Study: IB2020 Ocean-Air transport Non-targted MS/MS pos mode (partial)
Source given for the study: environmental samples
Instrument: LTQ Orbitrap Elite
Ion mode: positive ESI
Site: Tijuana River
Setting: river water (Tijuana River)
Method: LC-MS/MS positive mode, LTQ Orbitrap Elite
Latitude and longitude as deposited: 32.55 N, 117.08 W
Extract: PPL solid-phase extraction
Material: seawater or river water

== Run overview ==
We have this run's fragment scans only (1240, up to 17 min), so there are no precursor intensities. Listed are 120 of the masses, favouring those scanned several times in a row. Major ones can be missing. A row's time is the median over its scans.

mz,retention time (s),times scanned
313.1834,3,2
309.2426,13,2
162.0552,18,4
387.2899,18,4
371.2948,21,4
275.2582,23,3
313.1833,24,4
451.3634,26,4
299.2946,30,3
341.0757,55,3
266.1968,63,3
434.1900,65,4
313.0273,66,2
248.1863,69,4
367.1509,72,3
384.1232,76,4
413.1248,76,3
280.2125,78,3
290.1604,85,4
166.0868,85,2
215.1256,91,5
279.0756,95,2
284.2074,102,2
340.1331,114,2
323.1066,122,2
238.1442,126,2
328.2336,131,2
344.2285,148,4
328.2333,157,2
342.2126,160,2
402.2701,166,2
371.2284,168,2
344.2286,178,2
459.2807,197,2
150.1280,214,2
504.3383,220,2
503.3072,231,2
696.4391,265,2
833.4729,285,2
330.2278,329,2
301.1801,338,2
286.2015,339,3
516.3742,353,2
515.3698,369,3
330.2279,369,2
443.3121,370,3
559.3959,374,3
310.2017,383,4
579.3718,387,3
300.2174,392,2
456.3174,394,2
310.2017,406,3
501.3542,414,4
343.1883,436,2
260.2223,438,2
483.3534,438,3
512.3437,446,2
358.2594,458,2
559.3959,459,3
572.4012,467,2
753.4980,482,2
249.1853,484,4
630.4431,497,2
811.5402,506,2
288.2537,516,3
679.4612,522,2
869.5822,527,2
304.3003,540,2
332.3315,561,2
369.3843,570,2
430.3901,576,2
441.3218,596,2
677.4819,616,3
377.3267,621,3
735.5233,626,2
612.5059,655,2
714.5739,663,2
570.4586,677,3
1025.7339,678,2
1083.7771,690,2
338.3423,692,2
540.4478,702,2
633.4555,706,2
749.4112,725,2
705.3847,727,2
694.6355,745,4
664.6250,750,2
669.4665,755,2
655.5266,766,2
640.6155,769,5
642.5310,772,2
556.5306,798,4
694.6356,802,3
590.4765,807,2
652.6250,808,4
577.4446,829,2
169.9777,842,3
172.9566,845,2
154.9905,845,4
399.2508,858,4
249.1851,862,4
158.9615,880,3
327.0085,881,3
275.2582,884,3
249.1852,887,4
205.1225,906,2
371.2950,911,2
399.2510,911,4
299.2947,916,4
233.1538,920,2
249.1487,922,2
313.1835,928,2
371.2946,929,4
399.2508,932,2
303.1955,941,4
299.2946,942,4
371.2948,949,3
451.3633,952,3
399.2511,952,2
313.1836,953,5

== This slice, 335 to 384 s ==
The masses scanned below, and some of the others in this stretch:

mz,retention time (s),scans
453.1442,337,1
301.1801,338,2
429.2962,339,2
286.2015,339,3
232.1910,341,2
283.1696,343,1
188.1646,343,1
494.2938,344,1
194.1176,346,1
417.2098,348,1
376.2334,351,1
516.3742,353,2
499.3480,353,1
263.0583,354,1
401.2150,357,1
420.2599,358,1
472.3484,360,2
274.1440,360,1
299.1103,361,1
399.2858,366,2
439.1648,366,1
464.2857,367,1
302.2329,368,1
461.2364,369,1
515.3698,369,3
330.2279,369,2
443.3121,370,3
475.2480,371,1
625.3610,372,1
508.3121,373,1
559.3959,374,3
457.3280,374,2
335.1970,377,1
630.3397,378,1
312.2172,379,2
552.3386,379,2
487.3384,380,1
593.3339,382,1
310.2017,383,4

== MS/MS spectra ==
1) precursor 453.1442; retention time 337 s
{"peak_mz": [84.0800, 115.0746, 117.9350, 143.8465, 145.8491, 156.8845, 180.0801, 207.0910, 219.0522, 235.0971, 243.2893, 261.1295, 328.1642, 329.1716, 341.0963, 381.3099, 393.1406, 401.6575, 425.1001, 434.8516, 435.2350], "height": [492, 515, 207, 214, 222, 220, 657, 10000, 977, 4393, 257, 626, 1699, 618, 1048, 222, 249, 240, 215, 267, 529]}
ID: Ion C22H22ClN6O3+, likely [M+H]+ of C22H21ClN6O3; structure open. This scan alone may not settle the call.
Fragment ions: 235.0971 C14H11N4+; 219.0522 C8H12ClN2O3+; 207.0910 C14H11N2+; 180.0801 C13H10N+; 115.0746 C6H11O2+; 84.0800 C5H10N+

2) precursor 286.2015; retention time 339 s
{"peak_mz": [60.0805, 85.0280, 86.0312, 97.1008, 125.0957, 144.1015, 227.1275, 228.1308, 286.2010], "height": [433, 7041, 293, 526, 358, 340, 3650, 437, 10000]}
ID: The ion is C15H28NO4+. Class: Fatty Acyls.
Fragment ions: 286.2010 C15H28NO4+ (precursor); 227.1275 C12H19O4+; 144.1015 C7H14NO2+; 125.0957 C8H13O+; 97.1008 C7H13+; 85.0280 C4H5O2+; 60.0805 C3H10N+

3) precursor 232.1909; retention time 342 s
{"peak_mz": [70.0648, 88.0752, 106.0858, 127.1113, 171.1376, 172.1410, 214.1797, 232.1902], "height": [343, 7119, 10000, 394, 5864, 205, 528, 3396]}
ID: [M+H]+ of C12H25NO3, probably N,N-bis(2-hydroxyethyl)octanamide, CCCCCCCC(=O)N(CCO)CCO. Class: Fatty Acyls.
Fragment ions: 232.1902 C12H26NO3+ (precursor); 214.1797 C12H24NO2+; 171.1376 C10H19O2+; 106.0858 C4H12NO2+ (*N(CCO)CCO); 88.0752 C4H10NO+
Structure candidates for C12H25NO3 [M+H]+, most likely first: N,N-bis(2-hydroxyethyl)octanamide, CCCCCCCC(=O)N(CCO)CCO, p=78%; none of these, p=22%

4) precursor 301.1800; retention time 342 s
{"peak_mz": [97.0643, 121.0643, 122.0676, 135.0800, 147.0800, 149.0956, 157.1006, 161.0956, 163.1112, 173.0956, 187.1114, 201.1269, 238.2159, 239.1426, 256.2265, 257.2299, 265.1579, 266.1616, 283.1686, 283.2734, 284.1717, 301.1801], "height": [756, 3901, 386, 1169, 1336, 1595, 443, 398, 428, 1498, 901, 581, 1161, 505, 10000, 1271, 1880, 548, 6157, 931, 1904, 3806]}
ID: Ion C19H25O3+, likely [M+H]+ of C19H24O3; structure open.
Fragment ions: 301.1801 C19H25O3+ (precursor); 283.1686 C19H23O2+; 265.1579 C19H21O+; 239.1426 C17H19O+; 201.1269 C14H17O+; 187.1114 C13H15O+; 173.0956 C12H13O+; 163.1112 C11H15O+; 157.1006 C12H13+; 149.0956 C10H13O+; 147.0800 C10H11O+; 135.0800 C9H11O+; 121.0643 C8H9O+; 97.0643 C6H9O+
Structure candidates for C19H24O3 [M+H]+, most likely first: CC12C=CC(=O)C=C1CCC1C2C(O)CC2(C)C(=O)CCC12, p=19%; Testolactone, CC12CCC3C(CCC4=CC(=O)C=CC43C)C1CCC(=O)O2, p=7%; 14-Hydroxyandrosta-1,4-diene-3,17-dione, CC12C=CC(=O)C=C1CCC1C2CCC2(C)C(=O)CCC12O, p=6%; CC12C=CC(=O)C=C1CCC1C2CC(O)C2(C)C(=O)CCC12, p=3%; none of these, p=65%

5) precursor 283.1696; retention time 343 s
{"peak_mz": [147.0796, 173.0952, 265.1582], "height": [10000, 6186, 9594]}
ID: Comes out with scan 4, and together they fit one molecule, C19H24O3, as [M+H]+ there and [M+H-H2O]+ here. That would make the ion C19H23O2+.
Fragment ions: 265.1582 C19H21O+; 173.0952 C12H13O+; 147.0796 C10H11O+
Structure candidates for C19H22O2 [M+H]+, most likely first: CC12CCC(=O)C=C1C=CC1=C2CCC2(C)C(=O)CCC12, p=20%; none of these, p=80%

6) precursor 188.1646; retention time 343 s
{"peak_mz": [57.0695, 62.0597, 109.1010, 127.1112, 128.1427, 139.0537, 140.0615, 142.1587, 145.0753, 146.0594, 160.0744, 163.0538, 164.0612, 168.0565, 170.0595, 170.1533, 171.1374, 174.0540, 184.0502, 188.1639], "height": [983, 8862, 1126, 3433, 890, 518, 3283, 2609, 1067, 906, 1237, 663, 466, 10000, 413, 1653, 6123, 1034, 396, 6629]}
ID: The ion is C10H22NO2+. Class: Organonitrogen compounds.
Fragment ions: 188.1639 C10H22NO2+ (precursor); 171.1374 C10H19O2+; 170.1533 C10H20NO+; 142.1587 C9H20N+; 128.1427 C8H18N+; 127.1112 C8H15O+; 109.1010 C8H13+; 62.0597 C2H8NO+; 57.0695 C4H9+

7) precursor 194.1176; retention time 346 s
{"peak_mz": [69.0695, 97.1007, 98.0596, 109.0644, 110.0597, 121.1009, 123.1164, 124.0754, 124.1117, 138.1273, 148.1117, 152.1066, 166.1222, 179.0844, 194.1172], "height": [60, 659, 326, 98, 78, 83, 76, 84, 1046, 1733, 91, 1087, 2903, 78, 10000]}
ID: The ion is C11H16NO2+.
Fragment ions: 194.1172 C11H16NO2+ (precursor); 166.1222 C10H16NO+; 152.1066 C9H14NO+; 138.1273 C9H16N+; 124.1117 C8H14N+; 98.0596 C5H8NO+; 97.1007 C7H13+

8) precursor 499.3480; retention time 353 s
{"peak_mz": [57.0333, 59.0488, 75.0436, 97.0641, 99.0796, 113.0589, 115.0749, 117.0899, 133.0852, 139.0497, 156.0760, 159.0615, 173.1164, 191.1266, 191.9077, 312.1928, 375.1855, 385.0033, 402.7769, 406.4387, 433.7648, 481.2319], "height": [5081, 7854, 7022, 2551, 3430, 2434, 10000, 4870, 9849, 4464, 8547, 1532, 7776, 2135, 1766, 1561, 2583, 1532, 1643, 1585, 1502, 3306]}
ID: Ion C24H51O10+, likely [M+H]+ of C24H50O10; structure open.
Fragment ions: 191.1266 C9H19O4+; 173.1164 C9H17O3+; 133.0852 C6H13O3+; 117.0899 C6H13O2+; 115.0749 C6H11O2+; 113.0589 C6H9O2+; 99.0796 C6H11O+; 97.0641 C6H9O+; 75.0436 C3H7O2+; 59.0488 C3H7O+; 57.0333 C3H5O+

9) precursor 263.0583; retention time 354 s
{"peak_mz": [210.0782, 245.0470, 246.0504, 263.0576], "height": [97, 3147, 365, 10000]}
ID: [M+H]+ of C13H11ClN2O2: Clonixin, Cc1c(Cl)cccc1Nc1ncccc1C(=O)O.
Fragment ions: 263.0576 C13H12ClN2O2+ (precursor); 245.0470 C13H10ClN2O+
Structure candidates for C13H11ClN2O2 [M+H]+, most likely first: Clonixin, Cc1c(Cl)cccc1Nc1ncccc1C(=O)O, p=94%; none of these, p=6%

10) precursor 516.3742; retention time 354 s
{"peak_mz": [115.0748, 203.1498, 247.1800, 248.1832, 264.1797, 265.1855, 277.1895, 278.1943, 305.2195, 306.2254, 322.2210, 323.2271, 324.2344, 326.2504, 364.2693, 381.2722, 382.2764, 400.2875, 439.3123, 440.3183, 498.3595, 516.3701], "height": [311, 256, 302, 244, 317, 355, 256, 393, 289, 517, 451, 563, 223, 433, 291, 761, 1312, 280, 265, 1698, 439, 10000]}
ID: The ion is C24H54NO10+. This scan alone may not settle the call.

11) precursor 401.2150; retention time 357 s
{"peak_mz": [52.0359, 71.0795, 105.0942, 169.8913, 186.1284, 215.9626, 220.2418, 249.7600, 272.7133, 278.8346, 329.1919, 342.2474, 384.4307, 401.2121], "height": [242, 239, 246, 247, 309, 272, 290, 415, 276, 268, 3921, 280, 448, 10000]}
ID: Ion C18H34NaO8+, likely [M+Na]+ of C18H34O8; structure open. This scan alone may not settle the call.
Fragment ions: 401.2121 C18H34NaO8+ (precursor); 329.1919 C15H30NaO6+

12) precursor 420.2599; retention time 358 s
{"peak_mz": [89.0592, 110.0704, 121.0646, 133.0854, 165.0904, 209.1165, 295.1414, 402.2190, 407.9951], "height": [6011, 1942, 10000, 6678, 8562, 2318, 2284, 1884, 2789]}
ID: [M+NH4]+ of C20H34O8, probably OCCOCCOCCOCCOCCOCCOCCOc1ccccc1. Class: Phenol ethers.
Fragment ions: 209.1165 C12H17O3+ (*CCOCCOCCOc1ccccc1); 165.0904 C10H13O2+ (*CCOCCOc1ccccc1); 133.0854 C6H13O3+ (*CCOCCOCCO); 121.0646 C8H9O+ (*CCOc1ccccc1); 89.0592 C4H9O2+ (*CCOCCO)
Structure candidates for C20H34O8 [M+NH4]+, most likely first: OCCOCCOCCOCCOCCOCCOCCOc1ccccc1, p=74%; none of these, p=26%

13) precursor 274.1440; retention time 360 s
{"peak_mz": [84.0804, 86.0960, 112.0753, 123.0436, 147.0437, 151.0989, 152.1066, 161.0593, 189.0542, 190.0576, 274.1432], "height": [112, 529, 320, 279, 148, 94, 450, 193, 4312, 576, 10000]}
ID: Tentatively O=C(C=CC=Cc1ccc(O)c(O)c1)N1CCCCC1 (C16H19NO3, [M+H]+). Class: Piperidines.
Fragment ions: 274.1432 C16H20NO3+ (precursor); 189.0542 C11H9O3+; 161.0593 C10H9O2+; 152.1066 C9H14NO+; 123.0436 C7H7O2+; 112.0753 C6H10NO+; 86.0960 C5H12N+
Structure candidates for C16H19NO3 [M+H]+, most likely first: O=C(C=CC=Cc1ccc(O)c(O)c1)N1CCCCC1, p=66%; none of these, p=34%

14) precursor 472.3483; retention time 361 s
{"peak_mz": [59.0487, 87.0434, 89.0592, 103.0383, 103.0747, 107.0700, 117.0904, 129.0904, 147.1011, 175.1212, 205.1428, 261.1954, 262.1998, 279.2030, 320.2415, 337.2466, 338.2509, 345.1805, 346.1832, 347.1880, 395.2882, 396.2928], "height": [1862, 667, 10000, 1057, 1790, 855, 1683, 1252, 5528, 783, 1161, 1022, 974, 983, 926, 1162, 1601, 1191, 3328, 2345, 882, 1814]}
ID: Fragments with one fitting formula: 147.1011 C7H15O3+, 129.0904 C7H13O2+, 117.0904 C6H13O2+, 107.0700 C4H11O3+, 103.0747 C5H11O2+, 103.0383 C4H7O3+, 89.0592 C4H9O2+, 87.0434 C4H7O2+, 59.0487 C3H7O+. Commonly read as 89.0592 (polyethylene glycol unit), though other structures fit. Formula: undetermined. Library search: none.

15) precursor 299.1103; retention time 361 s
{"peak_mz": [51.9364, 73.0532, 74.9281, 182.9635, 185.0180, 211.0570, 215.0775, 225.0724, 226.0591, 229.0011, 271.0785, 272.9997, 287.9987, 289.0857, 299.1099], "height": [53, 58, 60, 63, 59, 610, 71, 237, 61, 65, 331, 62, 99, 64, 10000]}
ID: Tentatively Triethyl citrate, CCOC(=O)CC(O)(CC(=O)OCC)C(=O)OCC (C12H20O7, [M+Na]+). This scan alone may not settle the call.
Fragment ions: 299.1099 C12H20NaO7+ (precursor); 271.0785 C10H16NaO7+; 225.0724 C9H14NaO5+; 211.0570 C8H12NaO5+
Structure candidates for C12H20O7 [M+Na]+, most likely first: Triethyl citrate, CCOC(=O)CC(O)(CC(=O)OCC)C(=O)OCC, p=54%; none of these, p=46%

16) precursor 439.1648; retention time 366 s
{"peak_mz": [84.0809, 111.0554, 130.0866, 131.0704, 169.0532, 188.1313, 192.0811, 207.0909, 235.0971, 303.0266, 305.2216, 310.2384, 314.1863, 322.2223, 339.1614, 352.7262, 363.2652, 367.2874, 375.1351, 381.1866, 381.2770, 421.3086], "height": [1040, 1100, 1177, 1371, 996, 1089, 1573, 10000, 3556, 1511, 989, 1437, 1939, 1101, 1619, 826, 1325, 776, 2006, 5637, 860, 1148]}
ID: Tentatively CCCC(O)c1nc(Cl)c(CO)n1Cc1ccc(-c2ccccc2-c2nn[nH]n2)cc1 or a related isomer (C22H23ClN6O2, [M+H]+).

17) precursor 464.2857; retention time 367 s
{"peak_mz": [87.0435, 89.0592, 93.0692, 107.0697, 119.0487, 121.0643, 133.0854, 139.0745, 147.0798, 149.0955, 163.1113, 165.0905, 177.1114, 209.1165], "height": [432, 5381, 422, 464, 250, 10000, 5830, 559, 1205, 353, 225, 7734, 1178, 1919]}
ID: Tentatively OCCOCCOCCOCCOCCOCCOCCOCCOc1ccccc1 (C22H38O9, [M+NH4]+). Class: Phenol ethers.
Fragment ions: 209.1165 C12H17O3+; 177.1114 C8H17O4+; 165.0905 C10H13O2+; 147.0798 C10H11O+; 139.0745 C8H11O2+; 133.0854 C6H13O3+; 121.0643 C8H9O+; 107.0697 C4H11O3+; 93.0692 C7H9+; 89.0592 C4H9O2+; 87.0435 C4H7O2+
Structure candidates for C22H38O9 [M+NH4]+, most likely first: OCCOCCOCCOCCOCCOCCOCCOCCOc1ccccc1, p=68%; none of these, p=32%

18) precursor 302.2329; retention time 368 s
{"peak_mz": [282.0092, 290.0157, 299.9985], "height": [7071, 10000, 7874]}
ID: The ion is C16H32NO4+. This scan alone may not settle the call.

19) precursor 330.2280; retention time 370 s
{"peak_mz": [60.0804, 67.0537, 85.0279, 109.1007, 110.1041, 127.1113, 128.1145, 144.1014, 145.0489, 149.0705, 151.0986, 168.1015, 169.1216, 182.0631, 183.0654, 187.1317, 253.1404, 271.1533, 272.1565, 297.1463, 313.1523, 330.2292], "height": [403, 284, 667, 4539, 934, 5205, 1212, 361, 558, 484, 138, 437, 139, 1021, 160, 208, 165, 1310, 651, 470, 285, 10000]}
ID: Mass differences fit C3H9N to 271.1533. Fragments with one fitting formula: 144.1014 C7H14NO2+, 127.1113 C8H15O+, 109.1007 C8H13+, 85.0279 C4H5O2+, 67.0537 C5H7+, 60.0804 C3H10N+. Tentative formulas, best first: C17H32NO5+ 0.22. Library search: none.

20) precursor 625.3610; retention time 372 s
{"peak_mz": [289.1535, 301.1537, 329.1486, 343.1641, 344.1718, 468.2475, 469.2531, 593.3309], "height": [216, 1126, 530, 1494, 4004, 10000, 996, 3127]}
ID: Ion C34H49N4O7+, likely [M+H]+ of C34H48N4O7; structure open. Class: Tetrapyrroles and derivatives.
Fragment ions: 593.3309 C33H45N4O6+; 468.2475 C26H34N3O5+; 344.1718 C19H24N2O4+•; 343.1641 C19H23N2O4+; 329.1486 C18H21N2O4+; 301.1537 C17H21N2O3+

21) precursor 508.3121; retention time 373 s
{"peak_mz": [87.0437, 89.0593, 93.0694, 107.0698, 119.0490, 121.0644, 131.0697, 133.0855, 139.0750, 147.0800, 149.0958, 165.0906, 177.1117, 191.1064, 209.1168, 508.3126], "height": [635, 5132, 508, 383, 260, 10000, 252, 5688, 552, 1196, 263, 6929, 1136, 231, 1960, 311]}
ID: [M+NH4]+ of C24H42O10, probably OCCOCCOCCOCCOCCOCCOCCOCCOCCOc1ccccc1. Class: Phenol ethers.
Fragment ions: 508.3126 C24H46NO10+ (precursor); 209.1168 C12H17O3+ (*CCOCCOCCOc1ccccc1); 177.1117 C8H17O4+ (*CCOCCOCCOCCO); 165.0906 C10H13O2+ (*CCOCCOc1ccccc1); 147.0800 C10H11O+; 139.0750 C8H11O2+ (*OCCOc1ccccc1); 133.0855 C6H13O3+ (*CCOCCOCCO); 121.0644 C8H9O+ (*CCOc1ccccc1); 93.0694 C7H9+; 89.0593 C4H9O2+ (*CCOCCO); 87.0437 C4H7O2+
Structure candidates for C24H42O10 [M+NH4]+, most likely first: OCCOCCOCCOCCOCCOCCOCCOCCOCCOc1ccccc1, p=76%; none of these, p=24%

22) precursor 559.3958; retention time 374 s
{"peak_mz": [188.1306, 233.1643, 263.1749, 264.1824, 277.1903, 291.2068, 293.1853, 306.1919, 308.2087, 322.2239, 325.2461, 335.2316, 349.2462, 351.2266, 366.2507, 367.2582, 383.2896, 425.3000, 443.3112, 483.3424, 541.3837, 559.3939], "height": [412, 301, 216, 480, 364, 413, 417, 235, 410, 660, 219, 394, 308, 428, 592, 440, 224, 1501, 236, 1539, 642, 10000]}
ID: Mass differences fit H2O to 541.3837. Formula: undetermined. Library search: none.

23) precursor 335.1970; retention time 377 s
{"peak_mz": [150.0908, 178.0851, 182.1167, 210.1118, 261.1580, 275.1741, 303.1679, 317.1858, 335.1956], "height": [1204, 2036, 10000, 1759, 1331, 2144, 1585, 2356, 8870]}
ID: Ion C18H27N2O4+, likely [M+H]+ of C18H26N2O4; structure open.
Fragment ions: 335.1956 C18H27N2O4+ (precursor); 317.1858 C18H25N2O3+; 303.1679 C17H23N2O3+; 275.1741 C16H23N2O2+; 261.1580 C15H21N2O2+; 210.1118 C11H16NO3+; 182.1167 C10H16NO2+; 178.0851 C10H12NO2+; 150.0908 C9H12NO+

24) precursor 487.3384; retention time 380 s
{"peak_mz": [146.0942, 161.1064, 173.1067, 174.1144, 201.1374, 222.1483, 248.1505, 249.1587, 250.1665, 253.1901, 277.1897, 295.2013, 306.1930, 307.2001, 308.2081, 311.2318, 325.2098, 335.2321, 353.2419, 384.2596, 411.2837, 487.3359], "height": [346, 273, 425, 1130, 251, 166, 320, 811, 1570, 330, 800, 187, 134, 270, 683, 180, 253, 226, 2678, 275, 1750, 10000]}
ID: Fragments with one fitting formula: 173.1067 C11H13N2+, 161.1064 C10H13N2+. Formula: undetermined. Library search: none.

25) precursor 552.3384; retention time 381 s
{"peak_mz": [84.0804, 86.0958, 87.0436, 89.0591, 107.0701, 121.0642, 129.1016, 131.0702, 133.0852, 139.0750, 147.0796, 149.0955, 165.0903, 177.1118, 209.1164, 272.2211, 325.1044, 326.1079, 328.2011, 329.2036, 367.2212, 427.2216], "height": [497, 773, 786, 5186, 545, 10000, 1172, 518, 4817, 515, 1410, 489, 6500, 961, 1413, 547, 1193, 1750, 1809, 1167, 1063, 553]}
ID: [M+NH4]+ of C26H46O11, probably OCCOCCOCCOCCOCCOCCOCCOCCOCCOCCOc1ccccc1. Class: Phenol ethers.
Fragment ions: 326.1079 C11H20NO10+; 272.2211 C15H30NO3+; 209.1164 C12H17O3+ (*CCOCCOCCOc1ccccc1); 177.1118 C8H17O4+ (*CCOCCOCCOCCO); 165.0903 C10H13O2+ (*CCOCCOc1ccccc1); 149.0955 C10H13O+; 147.0796 C10H11O+; 139.0750 C8H11O2+ (*OCCOc1ccccc1); 133.0852 C6H13O3+ (*CCOCCOCCO); 131.0702 C6H11O3+; 121.0642 C8H9O+ (*CCOc1ccccc1); 107.0701 C4H11O3+ (*OCCOCCO); 89.0591 C4H9O2+ (*CCOCCO); 87.0436 C4H7O2+
Structure candidates for C26H46O11 [M+NH4]+, most likely first: OCCOCCOCCOCCOCCOCCOCCOCCOCCOCCOc1ccccc1, p=70%; none of these, p=30%

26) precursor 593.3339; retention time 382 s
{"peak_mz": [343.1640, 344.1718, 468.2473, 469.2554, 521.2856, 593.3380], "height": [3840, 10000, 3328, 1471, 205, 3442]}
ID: Ion C33H45N4O6+, likely [M+H]+ of C33H44N4O6; structure open. Class: Tetrapyrroles and derivatives.
Fragment ions: 593.3380 C33H45N4O6+ (precursor); 468.2473 C26H34N3O5+; 344.1718 C19H24N2O4+•; 343.1640 C19H23N2O4+
Structure candidates for C33H44N4O6 [M+H]+, most likely first: CCC1=C(C)C(Cc2[nH]c(C=C3N=C(CC4NC(=O)C(C)C4CC)C(C)=C3CCC(=O)O)c(CCC(=O)O)c2C)NC1=O (in silico), p=16%; none of these, p=84%

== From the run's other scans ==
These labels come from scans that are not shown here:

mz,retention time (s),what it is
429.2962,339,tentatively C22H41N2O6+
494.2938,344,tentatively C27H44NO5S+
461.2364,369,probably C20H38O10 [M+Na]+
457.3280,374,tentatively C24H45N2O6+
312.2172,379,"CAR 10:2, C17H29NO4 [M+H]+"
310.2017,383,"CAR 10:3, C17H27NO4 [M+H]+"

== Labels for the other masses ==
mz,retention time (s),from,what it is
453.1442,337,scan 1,probably C22H21ClN6O3 [M+H]+
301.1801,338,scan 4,probably C19H24O3 [M+H]+
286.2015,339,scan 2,C15H28NO4+
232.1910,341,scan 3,"likely N,N-bis(2-hydroxyethyl)octanamide, C12H25NO3 [M+H]+, usually a lab contaminant"
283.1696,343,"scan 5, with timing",probably [M+H-H2O]+ of the molecule that gives 301.1801 (C19H24O3)
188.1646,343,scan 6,C10H22NO2+
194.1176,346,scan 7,C11H16NO2+
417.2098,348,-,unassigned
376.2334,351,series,"likely a PEG-type polymer or detergent, in a series with steps of C2H4O"
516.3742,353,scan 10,probably C24H54NO10+
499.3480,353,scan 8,probably C24H50O10 [M+H]+
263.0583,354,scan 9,"Clonixin, C13H11ClN2O2 [M+H]+"
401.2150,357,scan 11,probably C18H34O8 [M+Na]+
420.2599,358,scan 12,"likely OCCOCCOCCOCCOCCOCCOCCOc1ccccc1, C20H34O8 [M+NH4]+, usually a lab contaminant"
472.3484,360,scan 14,unassigned
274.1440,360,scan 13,"tentatively O=C(C=CC=Cc1ccc(O)c(O)c1)N1CCCCC1, C16H19NO3 [M+H]+"
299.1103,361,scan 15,"tentatively Triethyl citrate, C12H20O7 [M+Na]+, usually a lab contaminant"
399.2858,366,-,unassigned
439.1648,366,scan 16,"tentatively CCCC(O)c1nc(Cl)c(CO)n1Cc1ccc(-c2ccccc2-c2nn[nH]n2)cc1 or an isomer, C22H23ClN6O2 [M+H]+"
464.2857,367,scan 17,"tentatively OCCOCCOCCOCCOCCOCCOCCOCCOc1ccccc1, C22H38O9 [M+NH4]+, usually a lab contaminant"
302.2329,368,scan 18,probably C16H32NO4+
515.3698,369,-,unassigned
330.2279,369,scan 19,unassigned
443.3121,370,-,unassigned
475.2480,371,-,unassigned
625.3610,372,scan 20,probably C34H48N4O7 [M+H]+
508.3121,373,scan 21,"likely OCCOCCOCCOCCOCCOCCOCCOCCOCCOc1ccccc1, C24H42O10 [M+NH4]+, usually a lab contaminant"
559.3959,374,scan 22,unassigned
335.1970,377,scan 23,probably C18H26N2O4 [M+H]+
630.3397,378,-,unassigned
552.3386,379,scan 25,"likely OCCOCCOCCOCCOCCOCCOCCOCCOCCOCCOc1ccccc1, C26H46O11 [M+NH4]+, usually a lab contaminant"
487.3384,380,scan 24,unassigned
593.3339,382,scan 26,probably C33H44N4O6 [M+H]+

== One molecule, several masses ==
- At 338 s, 2 masses probably come from one molecule, C19H24O3: 301.1801 [M+H]+ and 283.1696 [M+H-H2O]+.